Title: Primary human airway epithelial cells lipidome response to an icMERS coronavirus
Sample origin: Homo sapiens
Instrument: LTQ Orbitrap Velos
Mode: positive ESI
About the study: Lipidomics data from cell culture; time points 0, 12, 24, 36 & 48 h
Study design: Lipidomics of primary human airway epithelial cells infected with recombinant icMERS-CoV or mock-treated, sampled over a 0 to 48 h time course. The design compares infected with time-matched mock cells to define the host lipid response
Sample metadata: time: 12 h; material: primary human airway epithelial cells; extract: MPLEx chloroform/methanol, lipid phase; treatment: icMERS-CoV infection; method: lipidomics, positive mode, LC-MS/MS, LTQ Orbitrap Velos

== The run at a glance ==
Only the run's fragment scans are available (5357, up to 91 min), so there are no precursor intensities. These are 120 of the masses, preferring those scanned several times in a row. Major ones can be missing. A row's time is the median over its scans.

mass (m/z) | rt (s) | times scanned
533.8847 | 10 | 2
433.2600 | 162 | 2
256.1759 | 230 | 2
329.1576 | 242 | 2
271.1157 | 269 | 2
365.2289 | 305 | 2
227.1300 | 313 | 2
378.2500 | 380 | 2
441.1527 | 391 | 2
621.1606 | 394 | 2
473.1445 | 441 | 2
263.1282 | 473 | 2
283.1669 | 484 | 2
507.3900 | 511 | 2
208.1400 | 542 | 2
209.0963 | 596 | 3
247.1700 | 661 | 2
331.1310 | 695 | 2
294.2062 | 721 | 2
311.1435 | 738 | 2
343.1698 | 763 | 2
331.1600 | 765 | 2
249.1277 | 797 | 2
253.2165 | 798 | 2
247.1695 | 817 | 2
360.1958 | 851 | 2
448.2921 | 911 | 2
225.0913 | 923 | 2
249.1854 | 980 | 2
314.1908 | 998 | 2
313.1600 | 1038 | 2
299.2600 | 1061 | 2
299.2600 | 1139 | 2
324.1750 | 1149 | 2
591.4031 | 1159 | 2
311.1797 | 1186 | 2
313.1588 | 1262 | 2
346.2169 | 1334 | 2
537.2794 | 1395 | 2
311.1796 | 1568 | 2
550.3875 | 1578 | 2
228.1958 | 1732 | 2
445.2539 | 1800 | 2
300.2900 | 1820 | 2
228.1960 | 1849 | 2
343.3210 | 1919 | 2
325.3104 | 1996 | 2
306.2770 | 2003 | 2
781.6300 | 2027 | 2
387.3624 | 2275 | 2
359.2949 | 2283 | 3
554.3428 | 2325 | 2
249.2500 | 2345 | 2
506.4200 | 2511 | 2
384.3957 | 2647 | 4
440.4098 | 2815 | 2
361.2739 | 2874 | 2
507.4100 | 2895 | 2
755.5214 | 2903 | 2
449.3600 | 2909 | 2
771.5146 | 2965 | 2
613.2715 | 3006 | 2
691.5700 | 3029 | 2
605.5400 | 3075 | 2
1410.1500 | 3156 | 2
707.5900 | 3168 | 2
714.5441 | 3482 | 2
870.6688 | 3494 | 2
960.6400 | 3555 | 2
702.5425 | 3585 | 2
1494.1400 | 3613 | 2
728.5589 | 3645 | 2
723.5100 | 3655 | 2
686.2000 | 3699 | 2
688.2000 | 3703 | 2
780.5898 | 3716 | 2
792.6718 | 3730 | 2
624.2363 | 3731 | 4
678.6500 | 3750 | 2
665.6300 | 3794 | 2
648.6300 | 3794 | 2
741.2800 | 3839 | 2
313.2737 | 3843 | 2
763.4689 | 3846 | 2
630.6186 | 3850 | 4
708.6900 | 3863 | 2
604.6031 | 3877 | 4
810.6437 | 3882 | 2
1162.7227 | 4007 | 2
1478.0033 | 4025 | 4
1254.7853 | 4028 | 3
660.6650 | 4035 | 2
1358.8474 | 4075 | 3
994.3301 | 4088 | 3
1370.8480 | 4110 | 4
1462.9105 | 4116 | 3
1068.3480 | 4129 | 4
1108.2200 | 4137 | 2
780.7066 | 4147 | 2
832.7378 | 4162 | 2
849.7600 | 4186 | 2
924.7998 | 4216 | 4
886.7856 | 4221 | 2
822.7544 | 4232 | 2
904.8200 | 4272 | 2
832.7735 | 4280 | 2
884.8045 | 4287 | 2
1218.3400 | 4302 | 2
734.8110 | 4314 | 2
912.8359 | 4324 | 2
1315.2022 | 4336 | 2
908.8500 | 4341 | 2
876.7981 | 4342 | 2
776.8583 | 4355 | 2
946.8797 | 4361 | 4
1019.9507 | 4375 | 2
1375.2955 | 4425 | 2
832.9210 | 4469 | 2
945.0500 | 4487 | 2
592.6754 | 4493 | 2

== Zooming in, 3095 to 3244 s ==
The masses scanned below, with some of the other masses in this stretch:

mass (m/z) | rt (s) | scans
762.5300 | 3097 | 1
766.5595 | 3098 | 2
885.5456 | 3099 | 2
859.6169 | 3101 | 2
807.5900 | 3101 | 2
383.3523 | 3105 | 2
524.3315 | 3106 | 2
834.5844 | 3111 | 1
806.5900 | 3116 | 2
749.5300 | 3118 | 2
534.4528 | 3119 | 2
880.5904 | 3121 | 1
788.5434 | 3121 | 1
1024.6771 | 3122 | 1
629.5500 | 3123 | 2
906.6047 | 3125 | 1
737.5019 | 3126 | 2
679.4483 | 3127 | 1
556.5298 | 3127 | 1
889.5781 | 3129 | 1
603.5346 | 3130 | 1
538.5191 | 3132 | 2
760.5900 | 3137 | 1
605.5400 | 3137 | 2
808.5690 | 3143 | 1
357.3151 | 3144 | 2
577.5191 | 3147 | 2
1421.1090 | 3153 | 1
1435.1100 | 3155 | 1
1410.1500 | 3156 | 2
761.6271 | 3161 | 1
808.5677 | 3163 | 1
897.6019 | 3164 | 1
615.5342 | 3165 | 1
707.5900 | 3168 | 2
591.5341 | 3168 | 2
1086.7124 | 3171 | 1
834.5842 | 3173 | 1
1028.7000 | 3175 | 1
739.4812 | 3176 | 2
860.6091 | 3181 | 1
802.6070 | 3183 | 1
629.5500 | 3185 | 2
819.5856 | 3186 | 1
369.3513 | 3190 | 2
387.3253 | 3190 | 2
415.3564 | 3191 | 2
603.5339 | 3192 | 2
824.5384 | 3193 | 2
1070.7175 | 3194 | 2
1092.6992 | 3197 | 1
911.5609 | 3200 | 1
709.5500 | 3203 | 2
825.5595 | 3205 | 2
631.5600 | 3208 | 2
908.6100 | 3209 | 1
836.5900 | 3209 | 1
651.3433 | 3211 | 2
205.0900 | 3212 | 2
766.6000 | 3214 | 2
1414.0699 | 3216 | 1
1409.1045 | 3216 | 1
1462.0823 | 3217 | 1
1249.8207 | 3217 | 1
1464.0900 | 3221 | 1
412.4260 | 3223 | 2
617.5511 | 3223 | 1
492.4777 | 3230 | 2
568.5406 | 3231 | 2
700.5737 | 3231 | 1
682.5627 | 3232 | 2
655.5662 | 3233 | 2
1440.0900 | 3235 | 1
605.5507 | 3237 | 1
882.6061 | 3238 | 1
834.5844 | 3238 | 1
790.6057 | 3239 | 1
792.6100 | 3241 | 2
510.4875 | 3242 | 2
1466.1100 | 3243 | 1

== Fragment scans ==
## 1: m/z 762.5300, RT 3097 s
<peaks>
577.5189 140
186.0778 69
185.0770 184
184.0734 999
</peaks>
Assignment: C40H77NO10P+; most likely C40H76NO10P as [M+H]+. No structure assigned. (p = 0.97).
Peak assignments: m/z 577.5189 C37H69O4+ | m/z 184.0734 C5H15NO4P+

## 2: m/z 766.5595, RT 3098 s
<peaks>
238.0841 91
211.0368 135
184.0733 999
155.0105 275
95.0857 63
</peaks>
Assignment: A weak lead: PE 35:0;O2, C40H80NO10P, [M+H]+. (p = 0.64).
Peak assignments: m/z 238.0841 C8H17NO5P+ | m/z 211.0368 C6H12O6P+ | m/z 184.0733 C5H15NO4P+ | m/z 155.0105 C3H8O5P+ | m/z 95.0857 C7H11+

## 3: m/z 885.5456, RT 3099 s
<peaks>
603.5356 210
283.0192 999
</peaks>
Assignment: C45H83NaO13P+; most likely C45H83O13P as [M+Na]+. No structure assigned. (p = 0.95).
Peak assignments: m/z 283.0192 C6H13NaO9P+

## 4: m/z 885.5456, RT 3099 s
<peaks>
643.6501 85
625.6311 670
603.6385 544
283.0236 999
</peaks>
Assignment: C45H83NaO13P+; most likely C45H83O13P as [M+Na]+. No structure assigned. This scan alone may not settle the call. (p = 0.91)

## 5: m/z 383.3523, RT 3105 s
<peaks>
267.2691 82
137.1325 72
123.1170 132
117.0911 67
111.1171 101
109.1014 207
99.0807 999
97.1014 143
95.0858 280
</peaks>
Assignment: C24H47O3+; most likely C24H46O3 as [M+H]+. No structure assigned. (p = 0.89).
Peak assignments: m/z 267.2691 C18H35O+ | m/z 137.1325 C10H17+ | m/z 123.1170 C9H15+ | m/z 117.0911 C6H13O2+ | m/z 111.1171 C8H15+ | m/z 109.1014 C8H13+ | m/z 99.0807 C6H11O+ | m/z 97.1014 C7H13+ | m/z 95.0858 C7H11+

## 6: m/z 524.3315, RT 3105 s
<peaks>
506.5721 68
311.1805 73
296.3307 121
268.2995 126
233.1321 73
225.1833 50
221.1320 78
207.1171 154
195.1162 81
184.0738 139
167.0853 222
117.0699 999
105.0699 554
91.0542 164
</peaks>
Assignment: Best ion formula, uncertain: C39H42N+. (p = 0.51).
Peak assignments: m/z 311.1805 C24H23+ | m/z 233.1321 C18H17+ | m/z 221.1320 C17H17+ | m/z 207.1171 C16H15+ | m/z 195.1162 C15H15+ | m/z 167.0853 C13H11+ | m/z 117.0699 C9H9+ | m/z 105.0699 C8H9+ | m/z 91.0542 C7H7+

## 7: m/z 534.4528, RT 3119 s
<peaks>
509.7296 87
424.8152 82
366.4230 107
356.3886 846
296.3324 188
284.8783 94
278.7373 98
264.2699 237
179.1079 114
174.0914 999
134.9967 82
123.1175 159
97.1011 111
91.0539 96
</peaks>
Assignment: Candidate ion formulas, none certain: C33H60NO4+ 0.79. If C33H60NO4+: assigned ions: 356.3886 C23H50NO+, 296.3324 C20H42N+, 264.2699 C18H34N+, 174.0914 C11H12NO+, 123.1175 C9H15+, 97.1011 C7H13+, 91.0539 C7H7+.

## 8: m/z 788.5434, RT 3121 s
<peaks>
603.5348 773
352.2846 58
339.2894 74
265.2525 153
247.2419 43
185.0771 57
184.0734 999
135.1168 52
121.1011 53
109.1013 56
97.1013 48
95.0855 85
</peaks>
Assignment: Fragments are those of a phosphatidylserine. Mass fits PS 36:2, C42H78NO10P, as [M+H]+.
Peak assignments: m/z 603.5348 C39H71O4+ | m/z 352.2846 C21H38NO3+ | m/z 339.2894 C21H39O3+ | m/z 265.2525 C18H33O+ | m/z 247.2419 C18H31+ | m/z 135.1168 C10H15+ | m/z 121.1011 C9H13+ | m/z 109.1013 C8H13+ | m/z 97.1013 C7H13+ | m/z 95.0855 C7H11+

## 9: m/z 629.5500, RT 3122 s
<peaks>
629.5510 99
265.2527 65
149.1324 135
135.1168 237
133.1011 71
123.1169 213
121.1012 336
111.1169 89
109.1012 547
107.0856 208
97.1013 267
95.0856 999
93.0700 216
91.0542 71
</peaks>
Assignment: Best ion formula, uncertain: C41H73O4+.
Peak assignments: m/z 629.5510 C41H73O4+ precursor | m/z 265.2527 C18H33O+ | m/z 149.1324 C11H17+ | m/z 135.1168 C10H15+ | m/z 133.1011 C10H13+ | m/z 123.1169 C9H15+ | m/z 121.1012 C9H13+ | m/z 111.1169 C8H15+ | m/z 109.1012 C8H13+ | m/z 107.0856 C8H11+ | m/z 97.1013 C7H13+ | m/z 95.0856 C7H11+ | m/z 93.0700 C7H9+ | m/z 91.0542 C7H7+

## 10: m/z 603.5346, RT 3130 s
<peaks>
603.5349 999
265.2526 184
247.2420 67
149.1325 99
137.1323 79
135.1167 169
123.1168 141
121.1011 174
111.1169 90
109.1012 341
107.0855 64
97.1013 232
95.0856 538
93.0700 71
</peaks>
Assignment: C39H71O4+; most likely C39H72O5 as [M+H-H2O]+. No structure assigned. (p = 0.90). Class: Glycerolipids.
Peak assignments: m/z 603.5349 C39H71O4+ precursor | m/z 265.2526 C18H33O+ | m/z 247.2420 C18H31+ | m/z 149.1325 C11H17+ | m/z 137.1323 C10H17+ | m/z 135.1167 C10H15+ | m/z 123.1168 C9H15+ | m/z 121.1011 C9H13+ | m/z 111.1169 C8H15+ | m/z 109.1012 C8H13+ | m/z 107.0855 C8H11+ | m/z 97.1013 C7H13+ | m/z 95.0856 C7H11+ | m/z 93.0700 C7H9+

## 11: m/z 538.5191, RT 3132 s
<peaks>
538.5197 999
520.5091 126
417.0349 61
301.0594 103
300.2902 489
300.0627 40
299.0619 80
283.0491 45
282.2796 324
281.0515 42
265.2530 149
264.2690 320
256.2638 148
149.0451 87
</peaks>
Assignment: Level 3: Cer 18:1;O2/16:0 | C34H67NO3 | [M+H]+.
Peak assignments: m/z 538.5197 C34H68NO3+ precursor | m/z 520.5091 C34H66NO2+ (H2O lost) | m/z 300.2902 C18H38NO2+ | m/z 282.2796 C18H36NO+ | m/z 265.2530 C18H33O+ | m/z 264.2690 C18H34N+ | m/z 256.2638 C16H34NO+

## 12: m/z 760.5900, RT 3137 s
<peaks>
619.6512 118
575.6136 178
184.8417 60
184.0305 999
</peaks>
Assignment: Probably PC 34:1, C42H82NO8P, as [M+H]+. (p = 0.83).
Peak assignments: m/z 575.6136 C40H79O+

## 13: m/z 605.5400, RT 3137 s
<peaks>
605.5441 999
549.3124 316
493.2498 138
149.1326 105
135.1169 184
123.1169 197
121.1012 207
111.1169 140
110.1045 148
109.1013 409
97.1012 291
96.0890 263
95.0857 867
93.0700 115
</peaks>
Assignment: By mass alone: 149.1326 C11H17+, 135.1169 C10H15+, 123.1169 C9H15+, 121.1012 C9H13+, 111.1169 C8H15+, 109.1013 C8H13+, 97.1012 C7H13+, 95.0857 C7H11+, 93.0700 C7H9+.

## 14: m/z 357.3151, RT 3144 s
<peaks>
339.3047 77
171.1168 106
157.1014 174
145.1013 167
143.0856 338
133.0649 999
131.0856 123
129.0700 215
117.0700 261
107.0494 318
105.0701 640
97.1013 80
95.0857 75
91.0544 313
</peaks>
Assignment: Best ion formula, uncertain: C25H41O+. (p = 0.78).
Peak assignments: m/z 339.3047 C25H39+ (H2O lost) | m/z 171.1168 C13H15+ | m/z 157.1014 C12H13+ | m/z 145.1013 C11H13+ | m/z 143.0856 C11H11+ | m/z 133.0649 C9H9O+ | m/z 131.0856 C10H11+ | m/z 129.0700 C10H9+ | m/z 117.0700 C9H9+ | m/z 107.0494 C7H7O+ | m/z 105.0701 C8H9+ | m/z 97.1013 C7H13+ | m/z 95.0857 C7H11+ | m/z 91.0544 C7H7+

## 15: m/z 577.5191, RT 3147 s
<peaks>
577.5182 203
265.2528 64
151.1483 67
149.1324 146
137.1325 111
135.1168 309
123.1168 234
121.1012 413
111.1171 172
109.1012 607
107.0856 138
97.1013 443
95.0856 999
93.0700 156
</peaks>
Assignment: Composition C37H69O4+; not identified further. (p = 1.00). Class: Glycerolipids.
Peak assignments: m/z 577.5182 C37H69O4+ precursor | m/z 265.2528 C18H33O+ | m/z 151.1483 C11H19+ | m/z 149.1324 C11H17+ | m/z 137.1325 C10H17+ | m/z 135.1168 C10H15+ | m/z 123.1168 C9H15+ | m/z 121.1012 C9H13+ | m/z 111.1171 C8H15+ | m/z 109.1012 C8H13+ | m/z 107.0856 C8H11+ | m/z 97.1013 C7H13+ | m/z 95.0856 C7H11+ | m/z 93.0700 C7H9+

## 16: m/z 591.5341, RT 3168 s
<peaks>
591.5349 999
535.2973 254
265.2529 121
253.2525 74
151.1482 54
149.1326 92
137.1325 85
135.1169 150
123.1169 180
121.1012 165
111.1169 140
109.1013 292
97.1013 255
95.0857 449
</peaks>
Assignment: C38H71O4+; most likely C38H72O5 as [M+H-H2O]+. No structure assigned. (p = 0.94).
Peak assignments: m/z 591.5349 C38H71O4+ precursor | m/z 265.2529 C18H33O+ | m/z 253.2525 C17H33O+ | m/z 151.1482 C11H19+ | m/z 149.1326 C11H17+ | m/z 137.1325 C10H17+ | m/z 135.1169 C10H15+ | m/z 123.1169 C9H15+ | m/z 121.1012 C9H13+ | m/z 111.1169 C8H15+ | m/z 109.1013 C8H13+ | m/z 97.1013 C7H13+ | m/z 95.0857 C7H11+

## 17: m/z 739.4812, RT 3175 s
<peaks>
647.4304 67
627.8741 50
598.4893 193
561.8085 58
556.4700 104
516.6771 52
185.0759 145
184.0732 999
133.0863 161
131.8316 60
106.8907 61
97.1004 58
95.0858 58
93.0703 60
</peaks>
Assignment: By mass alone: 133.0863 C6H13O3+, 97.1004 C7H13+, 95.0858 C7H11+, 93.0703 C7H9+. Possible markers: 133.0863 (polyethylene glycol unit).

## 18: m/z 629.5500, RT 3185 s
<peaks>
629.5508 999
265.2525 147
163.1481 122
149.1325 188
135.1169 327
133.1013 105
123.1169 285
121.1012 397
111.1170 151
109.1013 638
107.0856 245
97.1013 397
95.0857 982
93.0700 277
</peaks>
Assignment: Best ion formula, uncertain: C41H73O4+.
Peak assignments: m/z 629.5508 C41H73O4+ precursor | m/z 265.2525 C18H33O+ | m/z 163.1481 C12H19+ | m/z 149.1325 C11H17+ | m/z 135.1169 C10H15+ | m/z 133.1013 C10H13+ | m/z 123.1169 C9H15+ | m/z 121.1012 C9H13+ | m/z 111.1170 C8H15+ | m/z 109.1013 C8H13+ | m/z 107.0856 C8H11+ | m/z 97.1013 C7H13+ | m/z 95.0857 C7H11+ | m/z 93.0700 C7H9+

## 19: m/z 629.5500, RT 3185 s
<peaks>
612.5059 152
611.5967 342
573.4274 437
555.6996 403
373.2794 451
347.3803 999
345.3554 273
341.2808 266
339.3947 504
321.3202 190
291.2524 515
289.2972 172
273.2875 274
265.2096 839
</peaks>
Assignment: Composition C41H73O4+; not identified further. This scan alone may not settle the call.

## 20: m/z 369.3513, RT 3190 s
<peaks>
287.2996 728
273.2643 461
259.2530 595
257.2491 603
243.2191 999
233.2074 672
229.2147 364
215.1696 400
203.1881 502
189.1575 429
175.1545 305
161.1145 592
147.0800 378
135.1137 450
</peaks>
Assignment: Best ion formula, uncertain: C27H45+. This scan alone may not settle the call. Some main peaks are unassigned, so the spectrum may be mixed.

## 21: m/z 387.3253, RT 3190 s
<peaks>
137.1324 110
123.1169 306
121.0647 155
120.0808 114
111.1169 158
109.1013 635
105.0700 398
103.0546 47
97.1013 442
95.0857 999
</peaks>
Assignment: Candidate ion formulas, none certain: C26H43O2+ 0.79. If C26H43O2+: assigned product ions: 137.1324 C10H17+, 123.1169 C9H15+, 121.0647 C8H9O+, 111.1169 C8H15+, 109.1013 C8H13+, 105.0700 C8H9+, 103.0546 C8H7+, 97.1013 C7H13+, 95.0857 C7H11+.

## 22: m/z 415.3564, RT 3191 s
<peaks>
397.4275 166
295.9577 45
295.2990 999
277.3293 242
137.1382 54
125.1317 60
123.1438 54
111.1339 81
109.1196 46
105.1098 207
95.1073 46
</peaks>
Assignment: Best ion formula, uncertain: C28H47O2+. This scan alone may not settle the call. (p = 0.79).
Peak assignments: m/z 295.2990 C20H39O+ | m/z 125.1317 C9H17+

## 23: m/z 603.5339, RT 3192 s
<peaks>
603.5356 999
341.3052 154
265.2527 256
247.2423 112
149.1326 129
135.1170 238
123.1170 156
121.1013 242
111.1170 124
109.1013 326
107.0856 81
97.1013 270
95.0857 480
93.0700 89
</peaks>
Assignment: C39H71O4+; most likely C39H72O5 as [M+H-H2O]+. No structure assigned. (p = 0.96).
Peak assignments: m/z 603.5356 C39H71O4+ precursor | m/z 341.3052 C21H41O3+ | m/z 265.2527 C18H33O+ | m/z 247.2423 C18H31+ | m/z 149.1326 C11H17+ | m/z 135.1170 C10H15+ | m/z 123.1170 C9H15+ | m/z 121.1013 C9H13+ | m/z 111.1170 C8H15+ | m/z 109.1013 C8H13+ | m/z 107.0856 C8H11+ | m/z 97.1013 C7H13+ | m/z 95.0857 C7H11+ | m/z 93.0700 C7H9+

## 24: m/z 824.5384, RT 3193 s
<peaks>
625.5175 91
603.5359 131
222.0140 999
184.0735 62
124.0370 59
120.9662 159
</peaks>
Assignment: C43H80NNaO10P+; most likely C43H80NO10P as [M+Na]+. No structure assigned. (p = 0.96). Class: Glycerophospholipids.
Peak assignments: m/z 222.0140 C4H10NNaO6P+ | m/z 124.0370 C4H7NNaO2+
Structure candidates for C43H80NO10P [M+Na]+, most likely first: CCCCCCCCC=CCCCCCCCC(=O)OCC(COP(=O)(O)OCC(N)C(=O)OC)OC(=O)CCCCCCCC=CCCCCCCCC, p=25% | CCCCCCCCC=CCCCCCCCC(=O)OCC(COP(=O)(O)OCCNCC(=O)O)OC(=O)CCCCCCCC=CCCCCCCCC (in silico), p=5% | not listed, p=70%

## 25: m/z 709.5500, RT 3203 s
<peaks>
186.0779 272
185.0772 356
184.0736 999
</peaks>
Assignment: Candidate ion formulas, none certain: C37H78N2O8P+ 0.28.

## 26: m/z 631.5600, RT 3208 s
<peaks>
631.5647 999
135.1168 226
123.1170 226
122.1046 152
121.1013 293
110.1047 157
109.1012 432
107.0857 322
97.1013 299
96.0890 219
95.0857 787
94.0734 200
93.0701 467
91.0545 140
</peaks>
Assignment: By mass alone: 135.1168 C10H15+, 123.1170 C9H15+, 121.1013 C9H13+, 109.1012 C8H13+, 107.0857 C8H11+, 97.1013 C7H13+, 95.0857 C7H11+, 93.0701 C7H9+, 91.0545 C7H7+. Possible markers: 91.0545 (benzyl or tropylium).

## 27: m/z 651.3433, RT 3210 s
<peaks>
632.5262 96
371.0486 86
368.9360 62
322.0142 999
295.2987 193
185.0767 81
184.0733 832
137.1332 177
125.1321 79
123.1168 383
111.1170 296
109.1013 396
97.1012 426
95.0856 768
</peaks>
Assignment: By mass alone: 137.1332 C10H17+, 125.1321 C9H17+, 123.1168 C9H15+, 111.1170 C8H15+, 109.1013 C8H13+, 97.1012 C7H13+, 95.0856 C7H11+. Candidate ion formulas, none certain: C40H47N2O6+ 0.09.

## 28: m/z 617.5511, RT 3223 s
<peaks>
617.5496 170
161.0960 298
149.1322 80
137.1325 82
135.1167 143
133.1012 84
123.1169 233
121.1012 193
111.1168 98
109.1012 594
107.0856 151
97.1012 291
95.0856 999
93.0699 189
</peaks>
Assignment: Composition C40H73O4+; not identified further. (p = 0.94). Class: Glycerolipids.
Peak assignments: m/z 617.5496 C40H73O4+ precursor | m/z 161.0960 C11H13O+ | m/z 149.1322 C11H17+ | m/z 137.1325 C10H17+ | m/z 135.1167 C10H15+ | m/z 133.1012 C10H13+ | m/z 123.1169 C9H15+ | m/z 121.1012 C9H13+ | m/z 111.1168 C8H15+ | m/z 109.1012 C8H13+ | m/z 107.0856 C8H11+ | m/z 97.1012 C7H13+ | m/z 95.0856 C7H11+ | m/z 93.0699 C7H9+

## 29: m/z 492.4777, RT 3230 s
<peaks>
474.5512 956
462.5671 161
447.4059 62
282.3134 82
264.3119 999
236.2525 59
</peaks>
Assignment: Composition C32H62NO2+; not identified further. This scan alone may not settle the call. Some main peaks are unassigned, so the spectrum may be mixed.

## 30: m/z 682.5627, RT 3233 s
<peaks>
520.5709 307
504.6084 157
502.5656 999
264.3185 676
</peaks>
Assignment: Composition C40H76NO7+; not identified further. This scan alone may not settle the call.

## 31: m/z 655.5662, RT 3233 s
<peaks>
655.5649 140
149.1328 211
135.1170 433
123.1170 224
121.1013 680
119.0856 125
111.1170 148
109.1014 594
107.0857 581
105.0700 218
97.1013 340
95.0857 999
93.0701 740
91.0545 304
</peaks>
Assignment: C43H75O4+; most likely C43H76O5 as [M+H-H2O]+. No structure assigned. (p = 0.75).
Peak assignments: m/z 655.5649 C43H75O4+ precursor | m/z 149.1328 C11H17+ | m/z 135.1170 C10H15+ | m/z 123.1170 C9H15+ | m/z 121.1013 C9H13+ | m/z 119.0856 C9H11+ | m/z 111.1170 C8H15+ | m/z 109.1014 C8H13+ | m/z 107.0857 C8H11+ | m/z 105.0700 C8H9+ | m/z 97.1013 C7H13+ | m/z 95.0857 C7H11+ | m/z 93.0701 C7H9+ | m/z 91.0545 C7H7+

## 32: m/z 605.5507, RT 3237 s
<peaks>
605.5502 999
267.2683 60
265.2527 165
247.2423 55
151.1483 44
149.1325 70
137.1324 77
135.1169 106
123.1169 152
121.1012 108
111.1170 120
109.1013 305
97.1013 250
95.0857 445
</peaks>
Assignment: Composition C39H73O4+; not identified further. (p = 0.96). Class: Glycerolipids.
Peak assignments: m/z 605.5502 C39H73O4+ precursor | m/z 267.2683 C18H35O+ | m/z 265.2527 C18H33O+ | m/z 247.2423 C18H31+ | m/z 151.1483 C11H19+ | m/z 149.1325 C11H17+ | m/z 137.1324 C10H17+ | m/z 135.1169 C10H15+ | m/z 123.1169 C9H15+ | m/z 121.1012 C9H13+ | m/z 111.1170 C8H15+ | m/z 109.1013 C8H13+ | m/z 97.1013 C7H13+ | m/z 95.0857 C7H11+

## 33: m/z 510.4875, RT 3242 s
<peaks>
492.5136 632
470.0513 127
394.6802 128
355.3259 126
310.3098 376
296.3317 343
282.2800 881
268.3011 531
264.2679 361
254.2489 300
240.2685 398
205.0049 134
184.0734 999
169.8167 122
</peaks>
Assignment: Lipid: Cer 18:1;O2/14:0 (C32H63NO3, [M+H]+).
Peak assignments: m/z 310.3098 C20H40NO+ | m/z 296.3317 C20H42N+ | m/z 282.2800 C18H36NO+ | m/z 268.3011 C18H38N+ | m/z 264.2679 C18H34N+ | m/z 254.2489 C16H32NO+ | m/z 240.2685 C16H34N+

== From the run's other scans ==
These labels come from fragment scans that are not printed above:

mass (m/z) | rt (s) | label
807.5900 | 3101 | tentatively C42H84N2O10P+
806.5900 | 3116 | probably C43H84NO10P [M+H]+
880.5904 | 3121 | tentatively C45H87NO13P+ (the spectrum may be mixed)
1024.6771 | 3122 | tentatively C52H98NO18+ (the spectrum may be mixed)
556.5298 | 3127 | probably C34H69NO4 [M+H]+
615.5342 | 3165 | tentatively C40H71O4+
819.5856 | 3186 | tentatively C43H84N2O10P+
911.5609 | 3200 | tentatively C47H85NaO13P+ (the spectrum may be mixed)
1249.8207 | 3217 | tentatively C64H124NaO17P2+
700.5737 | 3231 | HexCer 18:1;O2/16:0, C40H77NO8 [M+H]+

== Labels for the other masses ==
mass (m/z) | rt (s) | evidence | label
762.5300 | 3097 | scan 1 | probably C40H76NO10P [M+H]+
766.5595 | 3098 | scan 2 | tentatively PE 35:0;O2, C40H80NO10P [M+H]+
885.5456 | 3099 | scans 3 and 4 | probably C45H83O13P [M+Na]+
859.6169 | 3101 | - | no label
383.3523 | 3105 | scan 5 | probably C24H46O3 [M+H]+
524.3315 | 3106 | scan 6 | tentatively C39H42N+
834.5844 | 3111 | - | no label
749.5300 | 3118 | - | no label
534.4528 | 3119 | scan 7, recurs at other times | no label (perhaps background, or a peak's tail)
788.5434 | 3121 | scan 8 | PS 36:2, C42H78NO10P [M+H]+
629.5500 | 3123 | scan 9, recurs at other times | tentatively C41H73O4+ (perhaps background, or a peak's tail)
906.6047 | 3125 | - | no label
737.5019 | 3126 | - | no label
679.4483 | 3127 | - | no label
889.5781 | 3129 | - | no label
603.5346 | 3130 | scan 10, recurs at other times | probably C39H72O5 [M+H-H2O]+ (perhaps background, or a peak's tail)
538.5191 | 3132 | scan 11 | Cer 18:1;O2/16:0, C34H67NO3 [M+H]+
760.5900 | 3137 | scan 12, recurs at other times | likely PC 34:1, C42H82NO8P [M+H]+ (perhaps background, or a peak's tail)
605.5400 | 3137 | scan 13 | no label
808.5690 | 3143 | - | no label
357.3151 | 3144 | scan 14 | tentatively C25H41O+
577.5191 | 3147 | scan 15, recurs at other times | C37H69O4+ (perhaps background, or a peak's tail)
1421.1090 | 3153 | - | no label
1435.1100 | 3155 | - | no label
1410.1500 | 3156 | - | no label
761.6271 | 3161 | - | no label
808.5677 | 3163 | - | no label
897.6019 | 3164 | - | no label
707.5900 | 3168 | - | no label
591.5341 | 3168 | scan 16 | probably C38H72O5 [M+H-H2O]+
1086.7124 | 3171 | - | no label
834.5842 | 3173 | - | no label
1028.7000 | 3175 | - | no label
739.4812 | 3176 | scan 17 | no label
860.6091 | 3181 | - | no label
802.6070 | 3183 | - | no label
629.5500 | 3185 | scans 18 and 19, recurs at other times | tentatively C41H73O4+ (perhaps background, or a peak's tail)
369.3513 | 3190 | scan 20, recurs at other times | tentatively C27H45+ (the spectrum may be mixed) (perhaps background, or a peak's tail)
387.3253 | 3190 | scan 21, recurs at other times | no label (perhaps background, or a peak's tail)
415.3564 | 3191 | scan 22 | tentatively C28H47O2+
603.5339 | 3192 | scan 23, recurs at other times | probably C39H72O5 [M+H-H2O]+ (perhaps background, or a peak's tail)
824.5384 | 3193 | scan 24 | probably C43H80NO10P [M+Na]+
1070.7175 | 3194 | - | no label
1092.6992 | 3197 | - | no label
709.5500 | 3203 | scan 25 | no label
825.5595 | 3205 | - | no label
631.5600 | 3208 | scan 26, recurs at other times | no label (perhaps background, or a peak's tail)
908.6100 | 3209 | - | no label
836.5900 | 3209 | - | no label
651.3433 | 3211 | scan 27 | no label
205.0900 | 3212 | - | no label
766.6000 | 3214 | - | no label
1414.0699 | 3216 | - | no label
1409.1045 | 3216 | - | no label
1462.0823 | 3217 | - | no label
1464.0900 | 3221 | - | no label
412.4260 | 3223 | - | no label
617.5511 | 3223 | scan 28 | C40H73O4+
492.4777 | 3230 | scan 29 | probably C32H62NO2+ (the spectrum may be mixed)
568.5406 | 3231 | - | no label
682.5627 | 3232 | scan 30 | probably C40H76NO7+
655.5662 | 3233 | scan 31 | probably C43H76O5 [M+H-H2O]+
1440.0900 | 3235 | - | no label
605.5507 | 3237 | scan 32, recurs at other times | C39H73O4+ (perhaps background, or a peak's tail)
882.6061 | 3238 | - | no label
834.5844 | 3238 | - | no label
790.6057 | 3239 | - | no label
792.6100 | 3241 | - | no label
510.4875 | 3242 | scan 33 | Cer 18:1;O2/14:0, C32H63NO3 [M+H]+
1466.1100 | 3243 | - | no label